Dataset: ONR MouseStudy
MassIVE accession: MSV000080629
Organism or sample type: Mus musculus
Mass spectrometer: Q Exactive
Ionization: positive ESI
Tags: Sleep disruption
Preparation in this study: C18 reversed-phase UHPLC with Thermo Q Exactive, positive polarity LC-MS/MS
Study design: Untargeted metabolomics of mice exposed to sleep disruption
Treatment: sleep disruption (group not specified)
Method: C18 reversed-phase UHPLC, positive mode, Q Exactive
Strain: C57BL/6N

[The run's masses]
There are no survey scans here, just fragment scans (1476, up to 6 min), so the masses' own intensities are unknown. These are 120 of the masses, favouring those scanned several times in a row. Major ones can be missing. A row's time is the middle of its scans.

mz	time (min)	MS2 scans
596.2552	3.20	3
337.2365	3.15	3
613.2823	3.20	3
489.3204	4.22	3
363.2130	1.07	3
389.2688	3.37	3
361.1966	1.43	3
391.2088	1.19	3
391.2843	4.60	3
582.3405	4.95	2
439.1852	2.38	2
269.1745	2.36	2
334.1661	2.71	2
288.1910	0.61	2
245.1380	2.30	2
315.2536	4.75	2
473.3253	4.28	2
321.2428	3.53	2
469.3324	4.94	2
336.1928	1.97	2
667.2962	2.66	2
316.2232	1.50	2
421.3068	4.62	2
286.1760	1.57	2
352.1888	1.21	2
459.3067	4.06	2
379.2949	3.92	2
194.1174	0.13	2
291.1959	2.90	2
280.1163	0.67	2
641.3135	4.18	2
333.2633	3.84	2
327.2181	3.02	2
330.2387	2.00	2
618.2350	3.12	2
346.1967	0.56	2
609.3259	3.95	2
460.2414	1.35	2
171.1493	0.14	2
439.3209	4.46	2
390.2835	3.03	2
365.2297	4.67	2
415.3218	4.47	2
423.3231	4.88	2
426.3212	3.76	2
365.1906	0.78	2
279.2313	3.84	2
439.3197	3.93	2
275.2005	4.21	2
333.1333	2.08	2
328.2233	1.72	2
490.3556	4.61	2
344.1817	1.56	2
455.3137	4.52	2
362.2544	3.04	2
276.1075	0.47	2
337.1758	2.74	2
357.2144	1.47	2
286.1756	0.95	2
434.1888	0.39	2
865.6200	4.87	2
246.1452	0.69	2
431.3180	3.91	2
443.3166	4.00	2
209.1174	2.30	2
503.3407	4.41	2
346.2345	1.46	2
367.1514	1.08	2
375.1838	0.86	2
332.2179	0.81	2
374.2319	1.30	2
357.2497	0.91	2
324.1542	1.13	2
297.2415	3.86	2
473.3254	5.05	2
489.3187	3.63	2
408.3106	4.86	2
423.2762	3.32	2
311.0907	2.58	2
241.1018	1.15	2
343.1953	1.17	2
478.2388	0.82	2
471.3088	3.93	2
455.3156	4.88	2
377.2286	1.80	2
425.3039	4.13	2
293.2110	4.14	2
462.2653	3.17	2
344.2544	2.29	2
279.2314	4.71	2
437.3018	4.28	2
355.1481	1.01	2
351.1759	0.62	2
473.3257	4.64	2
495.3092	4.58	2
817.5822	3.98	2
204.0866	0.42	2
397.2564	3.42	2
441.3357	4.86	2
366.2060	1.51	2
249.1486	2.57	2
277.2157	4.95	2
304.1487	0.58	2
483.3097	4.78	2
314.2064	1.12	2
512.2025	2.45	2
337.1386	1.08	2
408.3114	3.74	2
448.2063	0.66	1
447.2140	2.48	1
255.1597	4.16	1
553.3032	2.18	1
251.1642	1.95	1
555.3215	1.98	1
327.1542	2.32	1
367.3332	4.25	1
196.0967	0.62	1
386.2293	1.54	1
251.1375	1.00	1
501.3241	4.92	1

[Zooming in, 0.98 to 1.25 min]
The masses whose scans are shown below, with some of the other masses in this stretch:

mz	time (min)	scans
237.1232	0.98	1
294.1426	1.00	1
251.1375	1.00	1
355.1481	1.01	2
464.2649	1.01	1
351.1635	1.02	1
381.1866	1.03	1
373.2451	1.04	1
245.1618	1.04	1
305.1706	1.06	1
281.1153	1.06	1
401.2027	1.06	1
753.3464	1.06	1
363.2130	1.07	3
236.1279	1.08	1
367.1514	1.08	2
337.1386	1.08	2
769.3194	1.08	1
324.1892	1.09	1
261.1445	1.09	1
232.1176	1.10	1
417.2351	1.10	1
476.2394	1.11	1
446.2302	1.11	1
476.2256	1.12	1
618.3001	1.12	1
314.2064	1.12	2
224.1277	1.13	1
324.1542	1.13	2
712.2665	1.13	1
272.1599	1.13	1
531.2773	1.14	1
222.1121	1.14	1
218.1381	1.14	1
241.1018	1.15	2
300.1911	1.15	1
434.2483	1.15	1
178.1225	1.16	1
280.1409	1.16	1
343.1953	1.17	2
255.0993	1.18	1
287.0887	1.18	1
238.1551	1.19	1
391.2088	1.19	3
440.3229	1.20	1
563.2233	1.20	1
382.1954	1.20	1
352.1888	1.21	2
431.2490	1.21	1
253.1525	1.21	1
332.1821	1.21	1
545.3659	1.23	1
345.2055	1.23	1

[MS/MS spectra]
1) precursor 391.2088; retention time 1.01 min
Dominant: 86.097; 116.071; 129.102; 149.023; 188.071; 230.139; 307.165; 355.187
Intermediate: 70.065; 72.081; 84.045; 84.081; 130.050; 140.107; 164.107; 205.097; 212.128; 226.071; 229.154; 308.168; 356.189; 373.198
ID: Tentative composition C17H31N2O8+. The call may need more than this one scan.
Peaks: 373.198 C17H29N2O7+; 355.187 C17H27N2O6+; 307.165 C16H23N2O4+; 230.139 C11H20NO4+; 229.154 C11H21N2O3+; 212.128 C11H18NO3+; 205.097 C11H13N2O2+; 188.071 C11H10NO2+; 164.107 C10H14NO+; 149.023 C8H5O3+; 140.107 C8H14NO+; 130.050 C5H8NO3+; 116.071 C5H10NO2+; 86.097 C5H12N+; 84.081 C5H10N+; 84.045 C4H6NO+; 72.081 C4H10N+; 70.065 C4H8N+

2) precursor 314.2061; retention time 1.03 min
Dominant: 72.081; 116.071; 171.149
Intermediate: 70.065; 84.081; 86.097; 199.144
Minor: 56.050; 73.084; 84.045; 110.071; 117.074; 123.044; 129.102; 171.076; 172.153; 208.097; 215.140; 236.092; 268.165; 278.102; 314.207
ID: [M+H]+ of C15H27N3O4; a weak lead is Val-Val-Pro, CC(C)C(N)C(=O)NC(C(=O)N1CCCC1C(=O)O)C(C)C or something close to it. Class: Carboxylic acids and derivatives.
Peaks: 314.207 C15H28N3O4+ (precursor); 199.144 C10H19N2O2+; 171.149 C9H19N2O+; 171.076 C7H11N2O3+; 116.071 C5H10NO2+; 86.097 C5H12N+; 84.081 C5H10N+; 72.081 C4H10N+; 70.065 C4H8N+

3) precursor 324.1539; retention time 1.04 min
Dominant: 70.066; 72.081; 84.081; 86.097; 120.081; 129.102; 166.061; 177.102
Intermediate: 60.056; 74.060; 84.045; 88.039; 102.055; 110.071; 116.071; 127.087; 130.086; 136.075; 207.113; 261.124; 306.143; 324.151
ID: Likely formula C15H21N3O5 ([M+H]+, ion C15H22N3O5+).
Peaks: 306.143 C15H20N3O4+; 261.124 C14H17N2O3+; 207.113 C11H15N2O2+; 177.102 C10H13N2O+; 166.061 C7H8N3O2+; 136.075 C8H10NO+; 130.086 C6H12NO2+; 127.087 C6H11N2O+; 120.081 C8H10N+; 116.071 C5H10NO2+; 110.071 C5H8N3+; 102.055 C4H8NO2+; 88.039 C3H6NO2+; 86.097 C5H12N+; 84.081 C5H10N+; 84.045 C4H6NO+; 74.060 C3H8NO+; 72.081 C4H10N+; 70.066 C4H8N+
Ranked candidates for C15H21N3O5 [M+H]+: Gly-Phe-Thr, CC(O)C(NC(=O)C(Cc1ccccc1)NC(=O)CN)C(=O)O 10%; none of these 90%

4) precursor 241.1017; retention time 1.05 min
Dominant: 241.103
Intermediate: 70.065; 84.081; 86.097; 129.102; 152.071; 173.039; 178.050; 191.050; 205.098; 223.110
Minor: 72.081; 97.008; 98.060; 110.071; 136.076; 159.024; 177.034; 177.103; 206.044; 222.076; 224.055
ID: Losses from the precursor: C5H8 to 173.039. Small ions: 152.071 C8H10NO2+, 98.060 C5H8NO+, 86.097 C5H12N+, 84.081 C5H10N+, 72.081 C4H10N+, 70.065 C4H8N+. No formula scored well. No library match.

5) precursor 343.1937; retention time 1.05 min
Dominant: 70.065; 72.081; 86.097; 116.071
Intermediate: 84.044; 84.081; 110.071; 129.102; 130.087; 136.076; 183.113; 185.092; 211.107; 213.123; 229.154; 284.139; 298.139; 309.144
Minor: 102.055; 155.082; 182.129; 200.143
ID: Small ions: 136.076 C8H10NO+, 130.087 C6H12NO2+, 116.071 C5H10NO2+, 102.055 C4H8NO2+, 86.097 C5H12N+, 84.081 C5H10N+, 84.044 C4H6NO+, 72.081 C4H10N+, 70.065 C4H8N+. No formula scored well. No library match.

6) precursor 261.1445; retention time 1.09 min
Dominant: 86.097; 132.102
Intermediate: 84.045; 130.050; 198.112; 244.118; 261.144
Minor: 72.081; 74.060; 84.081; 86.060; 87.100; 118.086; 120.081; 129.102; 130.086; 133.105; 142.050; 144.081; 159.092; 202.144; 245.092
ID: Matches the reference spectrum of gamma-Glutamylleucine. Formula C11H20N2O5, ion [M+H]+, structure CC(C)CC(N=C(O)CCC(N)C(=O)O)C(=O)O. A positional isomer or stereoisomer could give the same spectrum. Belongs to Organic acids and derivatives / Carboxylic acids and derivatives.
Peaks: 261.144 C11H21N2O5+ (precursor); 244.118 C11H18NO5+; 198.112 C10H16NO3+; 142.050 C6H8NO3+; 132.102 C6H14NO2+; 130.050 C5H8NO3+; 86.097 C5H12N+; 86.060 C4H8NO+; 84.045 C4H6NO+

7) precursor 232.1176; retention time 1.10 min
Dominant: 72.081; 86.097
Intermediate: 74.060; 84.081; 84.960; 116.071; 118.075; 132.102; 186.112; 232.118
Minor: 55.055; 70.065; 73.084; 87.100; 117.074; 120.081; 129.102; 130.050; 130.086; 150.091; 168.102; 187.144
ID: Likely formula C10H17NO5 ([M+H]+, ion C10H18NO5+). Class: Carboxylic acids and derivatives.
Peaks: 232.118 C10H18NO5+ (precursor); 186.112 C9H16NO3+; 168.102 C9H14NO2+; 150.091 C9H12NO+; 132.102 C6H14NO2+; 130.086 C6H12NO2+; 116.071 C5H10NO2+; 86.097 C5H12N+; 84.081 C5H10N+; 74.060 C3H8NO+; 72.081 C4H10N+; 70.065 C4H8N+; 55.055 C4H7+

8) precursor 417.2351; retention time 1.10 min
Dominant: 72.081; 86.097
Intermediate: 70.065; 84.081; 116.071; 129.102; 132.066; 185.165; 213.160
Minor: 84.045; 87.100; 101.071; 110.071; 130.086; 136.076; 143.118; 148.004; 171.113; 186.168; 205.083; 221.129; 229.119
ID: Likely formula C18H32N4O7 ([M+H]+, ion C18H33N4O7+). Class: Polypeptides.
Peaks: 229.119 C10H17N2O4+; 213.160 C11H21N2O2+; 205.083 C7H13N2O5+; 185.165 C10H21N2O+; 171.113 C8H15N2O2+; 143.118 C7H15N2O+; 136.076 C8H10NO+; 132.066 C5H10NO3+; 130.086 C6H12NO2+; 116.071 C5H10NO2+; 110.071 C5H8N3+; 101.071 C4H9N2O+; 86.097 C5H12N+; 84.081 C5H10N+; 84.045 C4H6NO+; 72.081 C4H10N+; 70.065 C4H8N+

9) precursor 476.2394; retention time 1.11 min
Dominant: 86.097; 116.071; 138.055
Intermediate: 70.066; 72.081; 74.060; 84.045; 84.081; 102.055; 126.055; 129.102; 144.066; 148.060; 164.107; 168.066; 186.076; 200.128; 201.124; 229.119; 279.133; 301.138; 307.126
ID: Small ions: 144.066 C6H10NO3+, 126.055 C6H8NO2+, 116.071 C5H10NO2+, 102.055 C4H8NO2+, 86.097 C5H12N+, 84.081 C5H10N+, 84.045 C4H6NO+, 74.060 C3H8NO+, 72.081 C4H10N+, 70.066 C4H8N+. Ranked ion formulas (unconfirmed): C24H34N3O7+, score 0.21. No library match.

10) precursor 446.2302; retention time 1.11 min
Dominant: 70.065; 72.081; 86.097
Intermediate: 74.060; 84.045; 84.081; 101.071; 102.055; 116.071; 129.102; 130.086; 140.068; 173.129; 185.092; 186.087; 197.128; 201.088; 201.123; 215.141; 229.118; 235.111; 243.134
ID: Small ions: 116.071 C5H10NO2+, 102.055 C4H8NO2+, 101.071 C4H9N2O+, 86.097 C5H12N+, 84.081 C5H10N+, 84.045 C4H6NO+, 74.060 C3H8NO+, 72.081 C4H10N+, 70.065 C4H8N+. No formula scored well. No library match.

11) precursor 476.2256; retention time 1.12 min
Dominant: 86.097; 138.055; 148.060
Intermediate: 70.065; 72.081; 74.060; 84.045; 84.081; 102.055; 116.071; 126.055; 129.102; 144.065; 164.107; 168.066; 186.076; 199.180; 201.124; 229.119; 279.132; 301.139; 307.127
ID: Small ions: 168.066 C8H10NO3+, 164.107 C10H14NO+, 144.065 C6H10NO3+, 126.055 C6H8NO2+, 116.071 C5H10NO2+, 102.055 C4H8NO2+, 86.097 C5H12N+, 84.081 C5H10N+, 84.045 C4H6NO+, 74.060 C3H8NO+, 72.081 C4H10N+, 70.065 C4H8N+. No formula scored well. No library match.

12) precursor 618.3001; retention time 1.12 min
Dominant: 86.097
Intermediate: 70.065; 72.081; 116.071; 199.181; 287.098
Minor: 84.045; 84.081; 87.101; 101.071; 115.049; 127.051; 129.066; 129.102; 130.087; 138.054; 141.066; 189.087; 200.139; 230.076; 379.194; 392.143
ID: Small ions: 116.071 C5H10NO2+, 86.097 C5H12N+, 84.081 C5H10N+, 84.045 C4H6NO+, 72.081 C4H10N+, 70.065 C4H8N+. No formula scored well. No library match.

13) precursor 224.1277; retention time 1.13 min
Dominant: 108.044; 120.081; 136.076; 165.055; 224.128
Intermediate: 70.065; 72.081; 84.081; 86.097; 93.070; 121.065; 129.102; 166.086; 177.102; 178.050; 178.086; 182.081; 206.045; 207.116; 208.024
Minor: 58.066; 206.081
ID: Composition C12H18NO3+; not identified further.
Peaks: 224.128 C12H18NO3+ (precursor); 182.081 C9H12NO3+; 178.086 C10H12NO2+; 166.086 C9H12NO2+; 165.055 C9H9O3+; 136.076 C8H10NO+; 121.065 C8H9O+; 120.081 C8H10N+; 108.044 C6H6NO+; 93.070 C7H9+; 86.097 C5H12N+; 84.081 C5H10N+; 72.081 C4H10N+; 70.065 C4H8N+; 58.066 C3H8N+

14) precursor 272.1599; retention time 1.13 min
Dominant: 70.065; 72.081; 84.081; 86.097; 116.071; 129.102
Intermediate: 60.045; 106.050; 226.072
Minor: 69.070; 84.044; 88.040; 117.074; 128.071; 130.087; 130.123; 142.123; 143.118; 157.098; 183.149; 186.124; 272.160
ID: Likely formula C12H21N3O4 ([M+H]+, ion C12H22N3O4+).
Peaks: 272.160 C12H22N3O4+ (precursor); 186.124 C8H16N3O2+; 183.149 C10H19N2O+; 157.098 C7H13N2O2+; 143.118 C7H15N2O+; 142.123 C8H16NO+; 130.123 C7H16NO+; 130.087 C6H12NO2+; 128.071 C6H10NO2+; 116.071 C5H10NO2+; 106.050 C3H8NO3+; 88.040 C3H6NO2+; 86.097 C5H12N+; 84.081 C5H10N+; 84.044 C4H6NO+; 72.081 C4H10N+; 70.065 C4H8N+; 69.070 C5H9+; 60.045 C2H6NO+
Ranked candidates for C12H21N3O4 [M+H]+: Gly-Val-Pro, CC(C)C(NC(=O)CN)C(=O)N1CCCC1C(=O)O 8%; CCC(C)C(NC(N)=O)C(=O)N1CCCC1C(=O)O (in silico) 3%; none of these 89%

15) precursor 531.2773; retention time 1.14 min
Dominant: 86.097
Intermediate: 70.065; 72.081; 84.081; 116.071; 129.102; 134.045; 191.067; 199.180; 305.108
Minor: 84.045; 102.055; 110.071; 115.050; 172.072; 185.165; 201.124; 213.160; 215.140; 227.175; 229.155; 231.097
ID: Likely formula C22H38N6O9 ([M+H]+, ion C22H39N6O9+). Class: Polypeptides. This scan alone may not settle the call.
Peaks: 305.108 C10H17N4O7+; 231.097 C9H15N2O5+; 229.155 C11H21N2O3+; 227.175 C12H23N2O2+; 215.140 C10H19N2O3+; 213.160 C11H21N2O2+; 201.124 C9H17N2O3+; 199.180 C11H23N2O+; 185.165 C10H21N2O+; 172.072 C6H10N3O3+; 134.045 C4H8NO4+; 116.071 C5H10NO2+; 115.050 C4H7N2O2+; 110.071 C5H8N3+; 102.055 C4H8NO2+; 86.097 C5H12N+; 84.081 C5H10N+; 84.045 C4H6NO+; 72.081 C4H10N+; 70.065 C4H8N+

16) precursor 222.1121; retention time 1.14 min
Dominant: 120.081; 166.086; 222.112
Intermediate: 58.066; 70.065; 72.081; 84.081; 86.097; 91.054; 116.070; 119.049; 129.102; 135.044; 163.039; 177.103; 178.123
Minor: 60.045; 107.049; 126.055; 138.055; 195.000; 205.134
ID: Level 3: C12H15NO3 | [M+H]+ | CCC(=O)NC(Cc1ccccc1)C(=O)O or isomer.
Peaks: 222.112 C12H16NO3+ (precursor); 178.123 C11H16NO+; 166.086 C9H12NO2+; 163.039 C9H7O3+; 135.044 C8H7O2+; 120.081 C8H10N+; 119.049 C8H7O+; 116.070 C5H10NO2+; 107.049 C7H7O+; 91.054 C7H7+; 86.097 C5H12N+; 84.081 C5H10N+; 72.081 C4H10N+; 70.065 C4H8N+; 60.045 C2H6NO+; 58.066 C3H8N+

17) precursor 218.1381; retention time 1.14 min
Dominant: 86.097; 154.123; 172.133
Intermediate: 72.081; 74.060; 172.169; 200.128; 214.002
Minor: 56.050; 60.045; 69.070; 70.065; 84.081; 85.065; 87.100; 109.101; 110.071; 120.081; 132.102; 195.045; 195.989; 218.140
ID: Composition C10H20NO4+; not identified further. Class: Carboxylic acids and derivatives.
Peaks: 218.140 C10H20NO4+ (precursor); 200.128 C10H18NO3+; 172.133 C9H18NO2+; 154.123 C9H16NO+; 132.102 C6H14NO2+; 120.081 C8H10N+; 109.101 C8H13+; 86.097 C5H12N+; 85.065 C5H9O+; 84.081 C5H10N+; 74.060 C3H8NO+; 72.081 C4H10N+; 70.065 C4H8N+; 69.070 C5H9+; 60.045 C2H6NO+; 56.050 C3H6N+

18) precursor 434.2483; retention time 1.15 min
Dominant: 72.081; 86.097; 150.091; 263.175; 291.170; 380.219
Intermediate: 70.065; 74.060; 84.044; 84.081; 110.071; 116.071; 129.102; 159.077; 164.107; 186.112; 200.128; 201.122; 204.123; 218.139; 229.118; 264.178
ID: Losses from the precursor: 3 H2O to 380.219. Small ions: 164.107 C10H14NO+, 159.077 C6H11N2O3+, 116.071 C5H10NO2+, 110.071 C5H8N3+, 86.097 C5H12N+, 84.081 C5H10N+, 84.044 C4H6NO+, 74.060 C3H8NO+, 72.081 C4H10N+, 70.065 C4H8N+. No formula scored well. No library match.

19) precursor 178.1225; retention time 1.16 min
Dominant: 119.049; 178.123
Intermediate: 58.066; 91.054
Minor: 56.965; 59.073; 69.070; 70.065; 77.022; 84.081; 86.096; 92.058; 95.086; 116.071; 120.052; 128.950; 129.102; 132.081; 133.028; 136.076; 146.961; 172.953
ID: Composition C11H16NO+; not identified further.
Peaks: 178.123 C11H16NO+ (precursor); 136.076 C8H10NO+; 119.049 C8H7O+; 91.054 C7H7+; 84.081 C5H10N+; 70.065 C4H8N+; 58.066 C3H8N+
Ranked candidates for C11H16NO [M]+: (2-formylphenyl)methyl-trimethylazanium, C[N+](C)(C)Cc1ccccc1C=O 38%; (3-formylphenyl)methyl-trimethylazanium, C[N+](C)(C)Cc1cccc(C=O)c1 18%; trimethyl(phenacyl)azanium, C[N+](C)(C)CC(=O)c1ccccc1 8%; (4-formylphenyl)methyl-trimethylazanium, C[N+](C)(C)Cc1ccc(C=O)cc1 5%; none of these 31%

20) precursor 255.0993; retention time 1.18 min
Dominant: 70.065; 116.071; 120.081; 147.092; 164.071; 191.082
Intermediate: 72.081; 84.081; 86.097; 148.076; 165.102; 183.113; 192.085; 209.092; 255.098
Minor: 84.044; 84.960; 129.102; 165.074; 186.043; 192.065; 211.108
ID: Composition C11H15N2O5+; not identified further. Class: Carboxylic acids and derivatives.
Peaks: 255.098 C11H15N2O5+ (precursor); 211.108 C10H15N2O3+; 209.092 C10H13N2O3+; 192.065 C10H10NO3+; 191.082 C10H11N2O2+; 183.113 C9H15N2O2+; 165.102 C9H13N2O+; 164.071 C9H10NO2+; 148.076 C9H10NO+; 147.092 C9H11N2+; 120.081 C8H10N+; 116.071 C5H10NO2+; 86.097 C5H12N+; 84.081 C5H10N+; 84.044 C4H6NO+; 72.081 C4H10N+; 70.065 C4H8N+

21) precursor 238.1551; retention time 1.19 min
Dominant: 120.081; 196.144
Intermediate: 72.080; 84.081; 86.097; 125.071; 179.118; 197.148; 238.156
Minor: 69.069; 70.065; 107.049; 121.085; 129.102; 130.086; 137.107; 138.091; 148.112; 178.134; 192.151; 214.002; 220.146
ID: Likely formula C12H19N3O2 ([M+H]+, ion C12H20N3O2+).
Peaks: 238.156 C12H20N3O2+ (precursor); 220.146 C12H18N3O+; 196.144 C10H18N3O+; 179.118 C10H15N2O+; 178.134 C10H16N3+; 148.112 C10H14N+; 138.091 C8H12NO+; 137.107 C8H13N2+; 125.071 C6H9N2O+; 120.081 C8H10N+; 86.097 C5H12N+; 84.081 C5H10N+; 72.080 C4H10N+; 70.065 C4H8N+

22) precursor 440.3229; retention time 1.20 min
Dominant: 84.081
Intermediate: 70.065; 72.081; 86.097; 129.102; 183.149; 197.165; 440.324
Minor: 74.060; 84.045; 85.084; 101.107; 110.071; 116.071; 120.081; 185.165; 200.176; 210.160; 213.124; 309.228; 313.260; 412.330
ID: Ranked ion formulas (unconfirmed): C22H42N5O4+, score 0.80. The first would be C22H41N5O4 as [M+H]+. Under C22H42N5O4+: peaks explained: 412.330 C21H42N5O3+, 309.228 C16H29N4O2+, 213.124 C10H17N2O3+, 200.176 C10H22N3O+, 197.165 C11H21N2O+, 185.165 C10H21N2O+, 183.149 C10H19N2O+, 120.081 C8H10N+, 116.071 C5H10NO2+, 110.071 C5H8N3+, 101.107 C5H13N2+, 86.097 C5H12N+, 84.081 C5H10N+, 84.045 C4H6NO+, 74.060 C3H8NO+, 72.081 C4H10N+, 70.065 C4H8N+. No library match.

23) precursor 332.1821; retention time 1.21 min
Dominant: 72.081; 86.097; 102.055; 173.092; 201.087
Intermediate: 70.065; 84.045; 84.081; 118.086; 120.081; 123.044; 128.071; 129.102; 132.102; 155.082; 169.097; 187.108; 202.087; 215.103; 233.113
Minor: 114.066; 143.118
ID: Likely formula C14H25N3O6 ([M+H]+, ion C14H26N3O6+).
Peaks: 233.113 C9H17N2O5+; 215.103 C9H15N2O4+; 202.087 C12H12NO2+; 201.087 C8H13N2O4+; 187.108 C8H15N2O3+; 173.092 C7H13N2O3+; 169.097 C8H13N2O2+; 155.082 C7H11N2O2+; 143.118 C7H15N2O+; 132.102 C6H14NO2+; 128.071 C6H10NO2+; 123.044 C7H7O2+; 120.081 C8H10N+; 118.086 C5H12NO2+; 114.066 C4H8N3O+; 102.055 C4H8NO2+; 86.097 C5H12N+; 84.081 C5H10N+; 84.045 C4H6NO+; 72.081 C4H10N+; 70.065 C4H8N+

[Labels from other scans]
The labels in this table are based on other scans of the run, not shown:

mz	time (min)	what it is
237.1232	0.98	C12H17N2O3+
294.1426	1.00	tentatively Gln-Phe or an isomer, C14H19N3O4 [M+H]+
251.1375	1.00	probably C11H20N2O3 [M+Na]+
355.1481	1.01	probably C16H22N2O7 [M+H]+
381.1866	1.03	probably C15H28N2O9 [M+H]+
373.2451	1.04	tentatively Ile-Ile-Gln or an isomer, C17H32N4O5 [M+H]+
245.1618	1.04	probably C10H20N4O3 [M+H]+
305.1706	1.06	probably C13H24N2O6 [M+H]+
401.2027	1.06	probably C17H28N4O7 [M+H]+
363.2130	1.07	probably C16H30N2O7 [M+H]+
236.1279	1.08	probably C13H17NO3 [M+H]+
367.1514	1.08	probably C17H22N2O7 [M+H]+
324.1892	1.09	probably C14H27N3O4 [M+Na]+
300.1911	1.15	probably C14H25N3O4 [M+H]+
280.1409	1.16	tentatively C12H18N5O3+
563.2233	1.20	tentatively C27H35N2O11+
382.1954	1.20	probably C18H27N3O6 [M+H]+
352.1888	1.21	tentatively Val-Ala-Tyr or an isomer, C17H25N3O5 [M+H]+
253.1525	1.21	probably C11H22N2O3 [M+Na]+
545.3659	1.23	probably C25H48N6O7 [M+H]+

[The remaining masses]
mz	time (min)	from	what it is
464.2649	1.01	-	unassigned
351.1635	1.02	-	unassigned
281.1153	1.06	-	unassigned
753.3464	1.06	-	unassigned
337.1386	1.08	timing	probably [M+H-H2O]+ of the molecule that gives 355.1481 (C16H22N2O7)
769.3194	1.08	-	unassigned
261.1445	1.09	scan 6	putatively gamma-Glutamylleucine or an isomer, C11H20N2O5 [M+H]+
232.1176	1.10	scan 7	probably C10H17NO5 [M+H]+
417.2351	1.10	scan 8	probably C18H32N4O7 [M+H]+
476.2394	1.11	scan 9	unassigned
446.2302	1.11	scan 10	unassigned
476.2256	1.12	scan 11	unassigned
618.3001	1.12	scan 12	unassigned
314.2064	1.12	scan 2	tentatively Val-Val-Pro or an isomer, C15H27N3O4 [M+H]+
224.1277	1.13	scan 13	C12H18NO3+
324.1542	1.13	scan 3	probably C15H21N3O5 [M+H]+
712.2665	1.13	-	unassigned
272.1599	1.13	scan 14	probably C12H21N3O4 [M+H]+
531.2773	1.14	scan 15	probably C22H38N6O9 [M+H]+
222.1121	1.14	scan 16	tentatively CCC(=O)NC(Cc1ccccc1)C(=O)O or an isomer, C12H15NO3 [M+H]+
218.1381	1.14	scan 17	C10H20NO4+
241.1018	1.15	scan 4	unassigned
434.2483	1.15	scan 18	unassigned
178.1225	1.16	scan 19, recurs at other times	C11H16NO+ (perhaps background, or a peak's tail)
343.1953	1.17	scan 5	unassigned
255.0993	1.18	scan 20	C11H15N2O5+
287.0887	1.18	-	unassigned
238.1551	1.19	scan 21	probably C12H19N3O2 [M+H]+
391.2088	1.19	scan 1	tentatively C17H31N2O8+
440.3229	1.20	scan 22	unassigned
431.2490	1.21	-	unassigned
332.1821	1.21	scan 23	probably C14H25N3O6 [M+H]+
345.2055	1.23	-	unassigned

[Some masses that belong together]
- At 1.01 min, 2 masses probably come from one molecule, C16H22N2O7: 355.1481 [M+H]+ and 337.1386 [M+H-H2O]+.